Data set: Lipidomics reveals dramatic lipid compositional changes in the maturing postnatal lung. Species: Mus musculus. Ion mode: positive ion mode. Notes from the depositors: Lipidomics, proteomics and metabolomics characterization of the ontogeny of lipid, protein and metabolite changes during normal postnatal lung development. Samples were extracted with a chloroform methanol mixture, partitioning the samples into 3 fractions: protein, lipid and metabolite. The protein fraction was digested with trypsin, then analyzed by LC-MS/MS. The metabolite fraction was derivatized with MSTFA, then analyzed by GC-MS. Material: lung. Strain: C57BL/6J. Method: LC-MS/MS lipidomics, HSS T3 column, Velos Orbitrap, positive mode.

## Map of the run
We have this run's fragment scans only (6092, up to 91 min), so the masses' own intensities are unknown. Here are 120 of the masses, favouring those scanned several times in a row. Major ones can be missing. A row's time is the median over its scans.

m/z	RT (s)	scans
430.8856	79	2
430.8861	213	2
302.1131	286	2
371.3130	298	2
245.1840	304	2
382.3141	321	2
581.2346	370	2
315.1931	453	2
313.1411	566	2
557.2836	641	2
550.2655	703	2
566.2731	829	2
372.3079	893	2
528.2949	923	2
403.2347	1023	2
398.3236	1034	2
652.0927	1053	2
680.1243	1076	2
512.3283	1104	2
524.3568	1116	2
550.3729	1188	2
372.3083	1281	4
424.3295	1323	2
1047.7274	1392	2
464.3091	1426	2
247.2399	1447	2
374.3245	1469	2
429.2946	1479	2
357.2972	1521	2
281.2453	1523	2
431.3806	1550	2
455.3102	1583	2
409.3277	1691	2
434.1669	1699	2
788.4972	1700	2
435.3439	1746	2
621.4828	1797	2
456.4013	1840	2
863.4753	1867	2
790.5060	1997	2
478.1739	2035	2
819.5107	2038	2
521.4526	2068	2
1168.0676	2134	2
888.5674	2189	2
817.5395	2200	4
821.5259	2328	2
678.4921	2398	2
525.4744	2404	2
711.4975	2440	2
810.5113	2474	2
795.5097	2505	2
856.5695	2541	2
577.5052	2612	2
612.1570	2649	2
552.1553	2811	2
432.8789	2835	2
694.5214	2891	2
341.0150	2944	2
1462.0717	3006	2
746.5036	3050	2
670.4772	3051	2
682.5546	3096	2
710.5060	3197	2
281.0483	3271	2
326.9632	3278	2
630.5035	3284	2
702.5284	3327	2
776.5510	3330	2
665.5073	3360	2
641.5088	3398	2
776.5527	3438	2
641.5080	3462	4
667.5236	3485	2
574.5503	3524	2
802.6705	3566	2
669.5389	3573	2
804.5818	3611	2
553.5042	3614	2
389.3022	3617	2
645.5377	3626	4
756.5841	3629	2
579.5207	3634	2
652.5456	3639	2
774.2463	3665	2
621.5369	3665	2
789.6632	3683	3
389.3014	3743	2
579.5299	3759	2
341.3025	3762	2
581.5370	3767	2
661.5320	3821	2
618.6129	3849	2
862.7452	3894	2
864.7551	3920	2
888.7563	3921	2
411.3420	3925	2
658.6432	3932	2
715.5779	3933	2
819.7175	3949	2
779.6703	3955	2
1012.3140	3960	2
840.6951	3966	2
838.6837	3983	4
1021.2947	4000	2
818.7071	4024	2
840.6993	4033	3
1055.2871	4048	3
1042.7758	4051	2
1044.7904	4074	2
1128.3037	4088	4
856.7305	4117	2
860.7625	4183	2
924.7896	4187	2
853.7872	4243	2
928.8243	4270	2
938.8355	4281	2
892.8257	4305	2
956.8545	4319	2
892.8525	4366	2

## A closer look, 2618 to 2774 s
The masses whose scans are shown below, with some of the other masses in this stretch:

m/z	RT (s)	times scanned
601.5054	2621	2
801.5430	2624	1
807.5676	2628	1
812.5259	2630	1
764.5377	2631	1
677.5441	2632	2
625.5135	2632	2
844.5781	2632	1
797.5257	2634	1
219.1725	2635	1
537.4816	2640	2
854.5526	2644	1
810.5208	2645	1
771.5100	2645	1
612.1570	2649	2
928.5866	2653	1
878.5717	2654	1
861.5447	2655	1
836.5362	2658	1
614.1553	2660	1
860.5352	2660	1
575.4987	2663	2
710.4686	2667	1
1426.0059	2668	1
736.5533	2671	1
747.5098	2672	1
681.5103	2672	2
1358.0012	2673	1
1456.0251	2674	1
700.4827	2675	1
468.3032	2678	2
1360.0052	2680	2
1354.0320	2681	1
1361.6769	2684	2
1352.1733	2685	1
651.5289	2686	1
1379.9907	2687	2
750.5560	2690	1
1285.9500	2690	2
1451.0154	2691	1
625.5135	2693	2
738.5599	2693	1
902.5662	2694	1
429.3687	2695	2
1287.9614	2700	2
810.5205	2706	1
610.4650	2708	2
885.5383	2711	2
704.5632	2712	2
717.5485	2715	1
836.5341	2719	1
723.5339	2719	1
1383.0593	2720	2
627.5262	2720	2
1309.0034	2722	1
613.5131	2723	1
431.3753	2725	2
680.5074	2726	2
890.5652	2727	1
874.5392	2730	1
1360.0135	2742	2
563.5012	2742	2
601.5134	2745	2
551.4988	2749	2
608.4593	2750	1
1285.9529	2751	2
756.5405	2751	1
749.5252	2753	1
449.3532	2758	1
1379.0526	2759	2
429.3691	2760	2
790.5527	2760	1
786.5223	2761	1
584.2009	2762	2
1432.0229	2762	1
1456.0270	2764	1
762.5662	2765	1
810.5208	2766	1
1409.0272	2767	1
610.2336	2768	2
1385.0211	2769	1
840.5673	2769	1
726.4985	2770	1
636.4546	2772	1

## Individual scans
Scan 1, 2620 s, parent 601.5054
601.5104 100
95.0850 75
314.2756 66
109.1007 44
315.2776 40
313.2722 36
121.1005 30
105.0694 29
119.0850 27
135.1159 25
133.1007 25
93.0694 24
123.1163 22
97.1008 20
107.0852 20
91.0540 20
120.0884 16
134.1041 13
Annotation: By mass alone: 135.1159 C10H15+, 133.1007 C10H13+, 123.1163 C9H15+, 121.1005 C9H13+, 119.0850 C9H11+, 109.1007 C8H13+, 107.0852 C8H11+, 105.0694 C8H9+, 97.1008 C7H13+, 95.0850 C7H11+, 93.0694 C7H9+, 91.0540 C7H7+. Possible markers: 91.0540 (benzyl or tropylium). No confident formula. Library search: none.

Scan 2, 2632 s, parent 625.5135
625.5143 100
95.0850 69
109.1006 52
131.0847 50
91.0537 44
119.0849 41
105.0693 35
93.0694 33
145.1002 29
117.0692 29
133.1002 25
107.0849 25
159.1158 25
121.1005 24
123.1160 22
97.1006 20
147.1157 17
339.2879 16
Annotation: Ion formula C41H69O4+; adduct and structure open. (p = 0.98).
Peak assignments:
m/z 625.5143 precursor
m/z 339.2879 C21H39O3+
m/z 159.1158 C12H15+
m/z 147.1157 C11H15+
m/z 145.1002 C11H13+
m/z 133.1002 C10H13+
m/z 131.0847 C10H11+
m/z 123.1160 C9H15+
m/z 121.1005 C9H13+
m/z 119.0849 C9H11+
m/z 117.0692 C9H9+
m/z 109.1006 C8H13+
m/z 107.0849 C8H11+
m/z 105.0693 C8H9+
m/z 97.1006 C7H13+
m/z 95.0850 C7H11+
m/z 93.0694 C7H9+
m/z 91.0537 C7H7+

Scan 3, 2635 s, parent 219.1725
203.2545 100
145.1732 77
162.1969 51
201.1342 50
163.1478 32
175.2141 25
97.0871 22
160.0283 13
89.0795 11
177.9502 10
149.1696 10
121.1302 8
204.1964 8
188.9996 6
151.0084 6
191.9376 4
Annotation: Precursor loses C2H2O3 to 145.1732. By mass alone: 163.1478 C12H19+. No confident formula. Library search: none.

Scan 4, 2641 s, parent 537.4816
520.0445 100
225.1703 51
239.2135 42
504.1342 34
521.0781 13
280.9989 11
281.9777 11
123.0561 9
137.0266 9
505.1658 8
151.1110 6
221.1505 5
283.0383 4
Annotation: Ion formula C34H65O4+; adduct and structure open. A better scan would help confirm this. Some main peaks are unassigned, so the spectrum may be mixed.

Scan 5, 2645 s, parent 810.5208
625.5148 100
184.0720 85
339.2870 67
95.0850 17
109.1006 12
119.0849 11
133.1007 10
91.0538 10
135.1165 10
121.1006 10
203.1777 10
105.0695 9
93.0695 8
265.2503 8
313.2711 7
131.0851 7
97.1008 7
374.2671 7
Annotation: PS 38:5, C44H76NO10P, [M+H]+; phosphatidylserine by its class-specific fragments. Sum composition; the individual chains are not resolved.
Peak assignments:
m/z 374.2671 C23H36NO3+
m/z 339.2870 C21H39O3+
m/z 313.2711 C19H37O3+
m/z 265.2503 C18H33O+
m/z 203.1777 C15H23+
m/z 135.1165 C10H15+
m/z 133.1007 C10H13+
m/z 131.0851 C10H11+
m/z 121.1006 C9H13+
m/z 119.0849 C9H11+
m/z 109.1006 C8H13+
m/z 105.0695 C8H9+
m/z 97.1008 C7H13+
m/z 95.0850 C7H11+
m/z 93.0695 C7H9+
m/z 91.0538 C7H7+

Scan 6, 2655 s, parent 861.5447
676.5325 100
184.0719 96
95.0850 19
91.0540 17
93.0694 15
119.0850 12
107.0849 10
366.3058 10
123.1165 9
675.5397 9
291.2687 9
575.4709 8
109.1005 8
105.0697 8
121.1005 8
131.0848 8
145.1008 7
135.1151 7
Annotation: By mass alone: 145.1008 C11H13+, 131.0848 C10H11+, 123.1165 C9H15+, 121.1005 C9H13+, 119.0850 C9H11+, 109.1005 C8H13+, 107.0849 C8H11+, 105.0697 C8H9+, 95.0850 C7H11+, 93.0694 C7H9+, 91.0540 C7H7+. Possible markers: 91.0540 (benzyl or tropylium). No confident formula. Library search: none.

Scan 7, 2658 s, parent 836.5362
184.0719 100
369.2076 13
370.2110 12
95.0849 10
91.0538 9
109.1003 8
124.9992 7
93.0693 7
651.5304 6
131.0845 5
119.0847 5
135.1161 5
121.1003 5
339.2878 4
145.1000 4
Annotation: C46H79NO10P+; most likely C46H78NO10P as [M+H]+. No structure assigned. (p = 0.88). Class: Glycerophospholipids. A better scan would help confirm this.
Peak assignments:
m/z 370.2110 C19H33NO4P+
m/z 369.2076 C26H27NO+•
m/z 339.2878 C21H39O3+
m/z 184.0719 C5H15NO4P+
m/z 145.1000 C11H13+
m/z 135.1161 C10H15+
m/z 131.0845 C10H11+
m/z 124.9992 C2H6O4P+
m/z 121.1003 C9H13+
m/z 119.0847 C9H11+
m/z 109.1003 C8H13+
m/z 95.0849 C7H11+
m/z 93.0693 C7H9+
m/z 91.0538 C7H7+

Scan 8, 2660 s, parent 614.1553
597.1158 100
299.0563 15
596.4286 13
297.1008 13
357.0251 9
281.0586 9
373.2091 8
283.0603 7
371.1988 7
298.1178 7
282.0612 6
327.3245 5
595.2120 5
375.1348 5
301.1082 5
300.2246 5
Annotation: No confident formula. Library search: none.

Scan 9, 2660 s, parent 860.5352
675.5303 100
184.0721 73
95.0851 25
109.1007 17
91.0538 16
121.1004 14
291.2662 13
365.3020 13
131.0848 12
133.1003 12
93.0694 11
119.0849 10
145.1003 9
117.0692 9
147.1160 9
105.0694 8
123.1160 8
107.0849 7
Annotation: [M+H]+ of PS 42:8, C48H78NO10P (rule-based lipid annotation).
Peak assignments:
m/z 365.3020 C23H41O3+
m/z 291.2662 C20H35O+
m/z 147.1160 C11H15+
m/z 145.1003 C11H13+
m/z 133.1003 C10H13+
m/z 131.0848 C10H11+
m/z 123.1160 C9H15+
m/z 121.1004 C9H13+
m/z 119.0849 C9H11+
m/z 117.0692 C9H9+
m/z 109.1007 C8H13+
m/z 107.0849 C8H11+
m/z 105.0694 C8H9+
m/z 95.0851 C7H11+
m/z 93.0694 C7H9+
m/z 91.0538 C7H7+

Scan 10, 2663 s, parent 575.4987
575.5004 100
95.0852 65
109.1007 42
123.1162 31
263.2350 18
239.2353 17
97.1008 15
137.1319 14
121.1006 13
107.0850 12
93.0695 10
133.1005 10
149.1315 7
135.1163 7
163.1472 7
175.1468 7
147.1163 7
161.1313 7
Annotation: Ion formula C37H67O4+; adduct and structure open. (p = 0.99). Class: Glycerolipids.
Peak assignments:
m/z 575.5004 precursor
m/z 263.2350 C18H31O+
m/z 239.2353 C16H31O+
m/z 175.1468 C13H19+
m/z 163.1472 C12H19+
m/z 161.1313 C12H17+
m/z 149.1315 C11H17+
m/z 147.1163 C11H15+
m/z 137.1319 C10H17+
m/z 135.1163 C10H15+
m/z 133.1005 C10H13+
m/z 123.1162 C9H15+
m/z 121.1006 C9H13+
m/z 109.1007 C8H13+
m/z 107.0850 C8H11+
m/z 97.1008 C7H13+
m/z 95.0852 C7H11+
m/z 93.0695 C7H9+

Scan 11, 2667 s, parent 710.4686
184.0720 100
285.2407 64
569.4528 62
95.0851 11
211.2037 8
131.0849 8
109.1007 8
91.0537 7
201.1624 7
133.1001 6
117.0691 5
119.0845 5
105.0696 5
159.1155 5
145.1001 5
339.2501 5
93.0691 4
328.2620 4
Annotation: Ion formula C39H69NO8P+; adduct and structure open. (p = 0.99).
Peak assignments:
m/z 569.4528 C37H61O4+
m/z 339.2501 C20H35O4+
m/z 328.2620 C22H34NO+
m/z 285.2407 C17H33O3+
m/z 211.2037 C14H27O+
m/z 201.1624 C15H21+
m/z 184.0720 C5H15NO4P+
m/z 159.1155 C12H15+
m/z 145.1001 C11H13+
m/z 133.1001 C10H13+
m/z 131.0849 C10H11+
m/z 119.0845 C9H11+
m/z 117.0691 C9H9+
m/z 109.1007 C8H13+
m/z 105.0696 C8H9+
m/z 95.0851 C7H11+
m/z 93.0691 C7H9+
m/z 91.0537 C7H7+

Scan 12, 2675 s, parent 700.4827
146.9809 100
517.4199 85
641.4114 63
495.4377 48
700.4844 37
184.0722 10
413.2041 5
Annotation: C36H72NNaO8P+; most likely C36H72NO8P as [M+Na]+. No structure assigned. (p = 0.98). Class: Glycerophospholipids.
Peak assignments:
m/z 700.4844 precursor
m/z 641.4114 C33H63NaO8P+ loss of C3H9N
m/z 517.4199 C31H58NaO4+
m/z 413.2041 C19H35NaO6P+
m/z 146.9809 C2H5NaO4P+

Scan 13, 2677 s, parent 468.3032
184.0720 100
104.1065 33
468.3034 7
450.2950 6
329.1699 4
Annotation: Fragments are those of a lysophosphatidylcholine. Mass fits LPC 14:0, C22H46NO7P, as [M+H]+.
Peak assignments:
m/z 468.3034 precursor
m/z 450.2950 C22H45NO6P+ loss of H2O
m/z 329.1699 C13H30O7P+
m/z 184.0720 C5H15NO4P+
m/z 104.1065 C5H14NO+

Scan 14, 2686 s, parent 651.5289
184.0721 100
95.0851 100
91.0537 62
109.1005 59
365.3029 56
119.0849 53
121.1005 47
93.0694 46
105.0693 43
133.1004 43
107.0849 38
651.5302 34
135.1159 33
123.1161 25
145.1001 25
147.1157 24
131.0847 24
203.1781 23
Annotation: Precursor ion composition C43H71O4+; no structure assigned.
Peak assignments:
m/z 651.5302 precursor
m/z 365.3029 C23H41O3+
m/z 203.1781 C15H23+
m/z 147.1157 C11H15+
m/z 145.1001 C11H13+
m/z 135.1159 C10H15+
m/z 133.1004 C10H13+
m/z 131.0847 C10H11+
m/z 123.1161 C9H15+
m/z 121.1005 C9H13+
m/z 119.0849 C9H11+
m/z 109.1005 C8H13+
m/z 107.0849 C8H11+
m/z 105.0693 C8H9+
m/z 95.0851 C7H11+
m/z 93.0694 C7H9+
m/z 91.0537 C7H7+

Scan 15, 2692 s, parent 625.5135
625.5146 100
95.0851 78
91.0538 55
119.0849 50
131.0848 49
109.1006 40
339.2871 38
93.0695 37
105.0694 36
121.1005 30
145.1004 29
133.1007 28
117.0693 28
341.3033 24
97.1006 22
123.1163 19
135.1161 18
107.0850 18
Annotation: C41H69O4+; most likely C41H70O5 as [M+H-H2O]+. No structure assigned. (p = 0.98).
Peak assignments:
m/z 625.5146 precursor
m/z 341.3033 C21H41O3+
m/z 339.2871 C21H39O3+
m/z 145.1004 C11H13+
m/z 135.1161 C10H15+
m/z 133.1007 C10H13+
m/z 131.0848 C10H11+
m/z 123.1163 C9H15+
m/z 121.1005 C9H13+
m/z 119.0849 C9H11+
m/z 117.0693 C9H9+
m/z 109.1006 C8H13+
m/z 107.0850 C8H11+
m/z 105.0694 C8H9+
m/z 97.1006 C7H13+
m/z 95.0851 C7H11+
m/z 93.0695 C7H9+
m/z 91.0538 C7H7+

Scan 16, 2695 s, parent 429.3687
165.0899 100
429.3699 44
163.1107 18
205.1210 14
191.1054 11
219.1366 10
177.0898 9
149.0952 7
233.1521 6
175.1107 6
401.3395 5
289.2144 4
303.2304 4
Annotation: Ion formula C29H49O2+; adduct and structure open. (p = 0.99).
Peak assignments:
m/z 429.3699 precursor
m/z 401.3395 C27H45O2+ loss of C2H4
m/z 303.2304 C20H31O2+
m/z 289.2144 C19H29O2+
m/z 233.1521 C15H21O2+
m/z 219.1366 C14H19O2+
m/z 205.1210 C13H17O2+
m/z 191.1054 C12H15O2+
m/z 177.0898 C11H13O2+
m/z 175.1107 C12H15O+
m/z 165.0899 C10H13O2+
m/z 163.1107 C11H15O+
m/z 149.0952 C10H13O+

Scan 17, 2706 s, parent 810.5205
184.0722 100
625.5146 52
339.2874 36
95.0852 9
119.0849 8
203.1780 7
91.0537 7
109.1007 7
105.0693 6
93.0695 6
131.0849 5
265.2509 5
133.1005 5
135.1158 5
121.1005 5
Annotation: phosphatidylserine; PS 38:5; C44H76NO10P; [M+H]+. Only the total of carbons and double bonds is known.
Peak assignments:
m/z 339.2874 C21H39O3+
m/z 265.2509 C18H33O+
m/z 203.1780 C15H23+
m/z 135.1158 C10H15+
m/z 133.1005 C10H13+
m/z 131.0849 C10H11+
m/z 121.1005 C9H13+
m/z 119.0849 C9H11+
m/z 109.1007 C8H13+
m/z 105.0693 C8H9+
m/z 95.0852 C7H11+
m/z 93.0695 C7H9+
m/z 91.0537 C7H7+

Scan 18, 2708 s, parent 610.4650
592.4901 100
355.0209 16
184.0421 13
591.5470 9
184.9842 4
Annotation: Best ion formula, uncertain: C32H67NO7P+. The selected precursor is its M+2 isotope peak.

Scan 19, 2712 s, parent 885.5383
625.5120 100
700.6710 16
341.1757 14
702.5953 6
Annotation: Best ion formula, uncertain: C47H82O13P+. A better scan would help confirm this. (p = 0.71).
Peak assignments:
m/z 625.5120 C34H74O7P+

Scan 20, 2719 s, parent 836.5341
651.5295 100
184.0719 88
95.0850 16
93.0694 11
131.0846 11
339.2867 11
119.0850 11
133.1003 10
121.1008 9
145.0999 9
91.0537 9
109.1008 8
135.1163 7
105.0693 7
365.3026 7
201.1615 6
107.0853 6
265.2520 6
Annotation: PS 40:6, C46H78NO10P, [M+H]+; phosphatidylserine by its class-specific fragments. Only the total of carbons and double bonds is known.
Peak assignments:
m/z 365.3026 C23H41O3+
m/z 339.2867 C21H39O3+
m/z 265.2520 C18H33O+
m/z 145.0999 C11H13+
m/z 135.1163 C10H15+
m/z 133.1003 C10H13+
m/z 131.0846 C10H11+
m/z 121.1008 C9H13+
m/z 119.0850 C9H11+
m/z 109.1008 C8H13+
m/z 107.0853 C8H11+
m/z 105.0693 C8H9+
m/z 95.0850 C7H11+
m/z 93.0694 C7H9+
m/z 91.0537 C7H7+

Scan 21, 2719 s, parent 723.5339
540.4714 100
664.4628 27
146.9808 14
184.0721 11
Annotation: Lipid SM 34:2;O2 (C39H77N2O6P, [M+Na]+); chains and positions are not fixed. (p = 0.97).
Peak assignments:
m/z 664.4628 C36H68NNaO6P+ loss of C3H9N
m/z 540.4714 C34H63NNaO2+
m/z 146.9808 C2H5NaO4P+

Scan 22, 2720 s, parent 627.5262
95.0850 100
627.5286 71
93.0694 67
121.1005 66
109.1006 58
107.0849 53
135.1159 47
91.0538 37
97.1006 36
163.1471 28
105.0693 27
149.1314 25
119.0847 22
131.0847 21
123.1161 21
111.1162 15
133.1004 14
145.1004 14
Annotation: C41H71O4+; most likely C41H72O5 as [M+H-H2O]+. No structure assigned. (p = 0.99). Class: Glycerolipids.
Peak assignments:
m/z 627.5286 precursor
m/z 163.1471 C12H19+
m/z 149.1314 C11H17+
m/z 145.1004 C11H13+
m/z 135.1159 C10H15+
m/z 133.1004 C10H13+
m/z 131.0847 C10H11+
m/z 123.1161 C9H15+
m/z 121.1005 C9H13+
m/z 119.0847 C9H11+
m/z 111.1162 C8H15+
m/z 109.1006 C8H13+
m/z 107.0849 C8H11+
m/z 105.0693 C8H9+
m/z 97.1006 C7H13+
m/z 95.0850 C7H11+
m/z 93.0694 C7H9+
m/z 91.0538 C7H7+

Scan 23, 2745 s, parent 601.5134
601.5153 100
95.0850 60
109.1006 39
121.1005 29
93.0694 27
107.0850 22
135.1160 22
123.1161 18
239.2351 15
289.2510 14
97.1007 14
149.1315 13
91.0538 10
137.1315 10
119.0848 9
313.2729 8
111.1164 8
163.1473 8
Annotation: C39H69O4+; most likely C39H70O5 as [M+H-H2O]+. No structure assigned. (p = 0.96). Class: Glycerolipids.
Peak assignments:
m/z 601.5153 precursor
m/z 313.2729 C19H37O3+
m/z 289.2510 C20H33O+
m/z 239.2351 C16H31O+
m/z 163.1473 C12H19+
m/z 149.1315 C11H17+
m/z 137.1315 C10H17+
m/z 135.1160 C10H15+
m/z 123.1161 C9H15+
m/z 121.1005 C9H13+
m/z 119.0848 C9H11+
m/z 111.1164 C8H15+
m/z 109.1006 C8H13+
m/z 107.0850 C8H11+
m/z 97.1007 C7H13+
m/z 95.0850 C7H11+
m/z 93.0694 C7H9+
m/z 91.0538 C7H7+

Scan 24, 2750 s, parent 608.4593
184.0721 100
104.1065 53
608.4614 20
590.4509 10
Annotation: Lipid: LPC 24:0 (C32H66NO7P, [M+H]+).
Peak assignments:
m/z 608.4614 precursor
m/z 590.4509 C32H65NO6P+ loss of H2O
m/z 184.0721 C5H15NO4P+
m/z 104.1065 C5H14NO+

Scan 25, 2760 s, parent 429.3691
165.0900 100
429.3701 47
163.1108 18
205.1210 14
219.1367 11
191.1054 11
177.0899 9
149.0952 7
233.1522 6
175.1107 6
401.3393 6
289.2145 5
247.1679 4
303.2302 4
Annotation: Ion formula C29H49O2+; adduct and structure open. (p = 0.99). Class: Prenol lipids.
Peak assignments:
m/z 429.3701 precursor
m/z 401.3393 C27H45O2+ loss of C2H4
m/z 303.2302 C20H31O2+
m/z 289.2145 C19H29O2+
m/z 247.1679 C16H23O2+
m/z 233.1522 C15H21O2+
m/z 219.1367 C14H19O2+
m/z 205.1210 C13H17O2+
m/z 191.1054 C12H15O2+
m/z 177.0899 C11H13O2+
m/z 175.1107 C12H15O+
m/z 165.0900 C10H13O2+
m/z 163.1108 C11H15O+
m/z 149.0952 C10H13O+

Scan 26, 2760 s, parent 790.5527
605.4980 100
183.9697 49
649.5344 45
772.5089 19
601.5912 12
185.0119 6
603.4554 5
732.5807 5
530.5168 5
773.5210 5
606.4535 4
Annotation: Best ion formula, uncertain: C42H81NO10P+. (p = 0.53).
Peak assignments:
m/z 649.5344 C40H73O6+
m/z 601.5912 C41H77O2+

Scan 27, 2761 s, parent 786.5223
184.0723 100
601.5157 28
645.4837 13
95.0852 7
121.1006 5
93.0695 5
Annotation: C42H77NO10P+; most likely C42H76NO10P as [M+H]+. No structure assigned. (p = 1.00). Class: Glycerophospholipids.
Peak assignments:
m/z 645.4837 C36H70O7P+
m/z 601.5157 C39H69O4+
m/z 184.0723 C5H15NO4P+
m/z 121.1006 C9H13+
m/z 95.0852 C7H11+
m/z 93.0695 C7H9+

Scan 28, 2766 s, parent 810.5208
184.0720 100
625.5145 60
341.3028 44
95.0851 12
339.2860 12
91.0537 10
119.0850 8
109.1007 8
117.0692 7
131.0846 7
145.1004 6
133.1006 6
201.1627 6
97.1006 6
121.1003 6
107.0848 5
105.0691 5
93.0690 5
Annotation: [M+H]+ of PS 38:5, C44H76NO10P (rule-based lipid annotation). Only the total of carbons and double bonds is known.
Peak assignments:
m/z 341.3028 C21H41O3+
m/z 339.2860 C21H39O3+
m/z 201.1627 C15H21+
m/z 145.1004 C11H13+
m/z 133.1006 C10H13+
m/z 131.0846 C10H11+
m/z 121.1003 C9H13+
m/z 119.0850 C9H11+
m/z 117.0692 C9H9+
m/z 109.1007 C8H13+
m/z 107.0848 C8H11+
m/z 105.0691 C8H9+
m/z 97.1006 C7H13+
m/z 95.0851 C7H11+
m/z 93.0690 C7H9+
m/z 91.0537 C7H7+

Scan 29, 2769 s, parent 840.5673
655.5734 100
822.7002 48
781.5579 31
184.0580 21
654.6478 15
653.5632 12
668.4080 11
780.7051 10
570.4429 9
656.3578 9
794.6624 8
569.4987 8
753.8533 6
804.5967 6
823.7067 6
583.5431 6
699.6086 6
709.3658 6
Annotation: Best ion formula, uncertain: C46H83NO10P+. (p = 0.56).
Peak assignments:
m/z 781.5579 C44H80NO8P+•
m/z 655.5734 C40H80O4P+
m/z 583.5431 C40H71O2+

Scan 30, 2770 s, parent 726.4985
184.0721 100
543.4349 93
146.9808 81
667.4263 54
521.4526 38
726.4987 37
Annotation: Ion formula C38H74NNaO8P+; adduct and structure open. (p = 0.98). Class: Glycerophospholipids.
Peak assignments:
m/z 726.4987 precursor
m/z 667.4263 C35H65NaO8P+ loss of C3H9N
m/z 543.4349 C33H60NaO4+
m/z 146.9808 C2H5NaO4P+

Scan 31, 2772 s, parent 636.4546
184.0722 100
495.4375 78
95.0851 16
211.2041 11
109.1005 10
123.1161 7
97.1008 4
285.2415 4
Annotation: Ion formula C33H67NO8P+; adduct and structure open. (p = 1.00). Class: Glycerophospholipids.
Peak assignments:
m/z 495.4375 C31H59O4+
m/z 285.2415 C17H33O3+
m/z 211.2041 C14H27O+
m/z 184.0722 C5H15NO4P+
m/z 123.1161 C9H15+
m/z 109.1005 C8H13+
m/z 97.1008 C7H13+
m/z 95.0851 C7H11+

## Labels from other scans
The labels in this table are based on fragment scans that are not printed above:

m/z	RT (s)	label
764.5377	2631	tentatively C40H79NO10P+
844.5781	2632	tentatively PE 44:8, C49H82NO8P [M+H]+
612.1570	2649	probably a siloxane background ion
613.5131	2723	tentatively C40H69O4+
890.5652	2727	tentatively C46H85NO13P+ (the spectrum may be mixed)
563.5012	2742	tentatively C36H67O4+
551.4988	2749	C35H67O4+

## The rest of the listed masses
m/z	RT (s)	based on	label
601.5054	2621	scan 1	not assigned
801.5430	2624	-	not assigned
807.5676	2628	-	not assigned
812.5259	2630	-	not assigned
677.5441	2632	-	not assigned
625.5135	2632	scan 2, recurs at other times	C41H69O4+ (perhaps background, or a peak's tail)
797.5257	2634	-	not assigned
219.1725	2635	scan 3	not assigned
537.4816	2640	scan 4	probably C34H65O4+ (the spectrum may be mixed)
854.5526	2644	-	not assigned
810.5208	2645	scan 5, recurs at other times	PS 38:5, C44H76NO10P [M+H]+ (perhaps background, or a peak's tail)
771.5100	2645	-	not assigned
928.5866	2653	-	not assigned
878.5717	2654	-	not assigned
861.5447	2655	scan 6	not assigned
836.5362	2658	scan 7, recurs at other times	probably C46H78NO10P [M+H]+ (perhaps background, or a peak's tail)
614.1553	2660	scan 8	not assigned
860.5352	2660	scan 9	PS 42:8, C48H78NO10P [M+H]+
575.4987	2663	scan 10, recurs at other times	C37H67O4+ (perhaps background, or a peak's tail)
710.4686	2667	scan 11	C39H69NO8P+
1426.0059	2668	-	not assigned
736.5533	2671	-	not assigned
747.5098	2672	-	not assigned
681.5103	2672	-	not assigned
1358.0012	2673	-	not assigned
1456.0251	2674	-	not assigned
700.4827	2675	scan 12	probably C36H72NO8P [M+Na]+
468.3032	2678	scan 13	LPC 14:0, C22H46NO7P [M+H]+
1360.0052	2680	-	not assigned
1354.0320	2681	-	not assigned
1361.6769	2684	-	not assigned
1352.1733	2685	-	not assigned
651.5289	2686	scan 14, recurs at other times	C43H71O4+ (perhaps background, or a peak's tail)
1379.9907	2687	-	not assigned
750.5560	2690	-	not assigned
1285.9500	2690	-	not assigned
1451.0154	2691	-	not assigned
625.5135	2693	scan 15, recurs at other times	probably C41H70O5 [M+H-H2O]+ (perhaps background, or a peak's tail)
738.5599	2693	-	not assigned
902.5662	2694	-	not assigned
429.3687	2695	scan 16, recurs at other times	C29H49O2+ (perhaps background, or a peak's tail)
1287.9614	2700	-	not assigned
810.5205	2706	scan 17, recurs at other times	PS 38:5, C44H76NO10P [M+H]+ (perhaps background, or a peak's tail)
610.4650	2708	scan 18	perhaps an isotope peak of C32H67NO7P+
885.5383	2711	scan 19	tentatively C47H82O13P+
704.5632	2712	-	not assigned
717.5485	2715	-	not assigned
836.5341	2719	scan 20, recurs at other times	PS 40:6, C46H78NO10P [M+H]+ (perhaps background, or a peak's tail)
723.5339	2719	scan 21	SM 34:2;O2, C39H77N2O6P [M+Na]+
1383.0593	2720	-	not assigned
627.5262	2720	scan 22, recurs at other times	probably C41H72O5 [M+H-H2O]+ (perhaps background, or a peak's tail)
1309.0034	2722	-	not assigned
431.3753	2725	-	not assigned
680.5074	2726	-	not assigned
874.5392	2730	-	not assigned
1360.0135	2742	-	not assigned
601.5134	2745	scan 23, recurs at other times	probably C39H70O5 [M+H-H2O]+ (perhaps background, or a peak's tail)
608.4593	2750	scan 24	LPC 24:0, C32H66NO7P [M+H]+
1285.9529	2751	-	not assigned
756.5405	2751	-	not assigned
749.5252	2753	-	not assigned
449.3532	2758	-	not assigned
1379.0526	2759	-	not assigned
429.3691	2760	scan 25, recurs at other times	C29H49O2+ (perhaps background, or a peak's tail)
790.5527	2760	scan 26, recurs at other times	tentatively C42H81NO10P+ (perhaps background, or a peak's tail)
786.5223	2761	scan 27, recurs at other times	probably C42H76NO10P [M+H]+ (perhaps background, or a peak's tail)
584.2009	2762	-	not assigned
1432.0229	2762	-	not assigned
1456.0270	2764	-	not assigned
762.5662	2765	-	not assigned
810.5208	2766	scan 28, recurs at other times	PS 38:5, C44H76NO10P [M+H]+ (perhaps background, or a peak's tail)
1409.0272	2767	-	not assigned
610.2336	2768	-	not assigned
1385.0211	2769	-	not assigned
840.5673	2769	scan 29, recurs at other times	tentatively C46H83NO10P+ (perhaps background, or a peak's tail)
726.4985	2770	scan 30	C38H74NNaO8P+
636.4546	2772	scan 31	C33H67NO8P+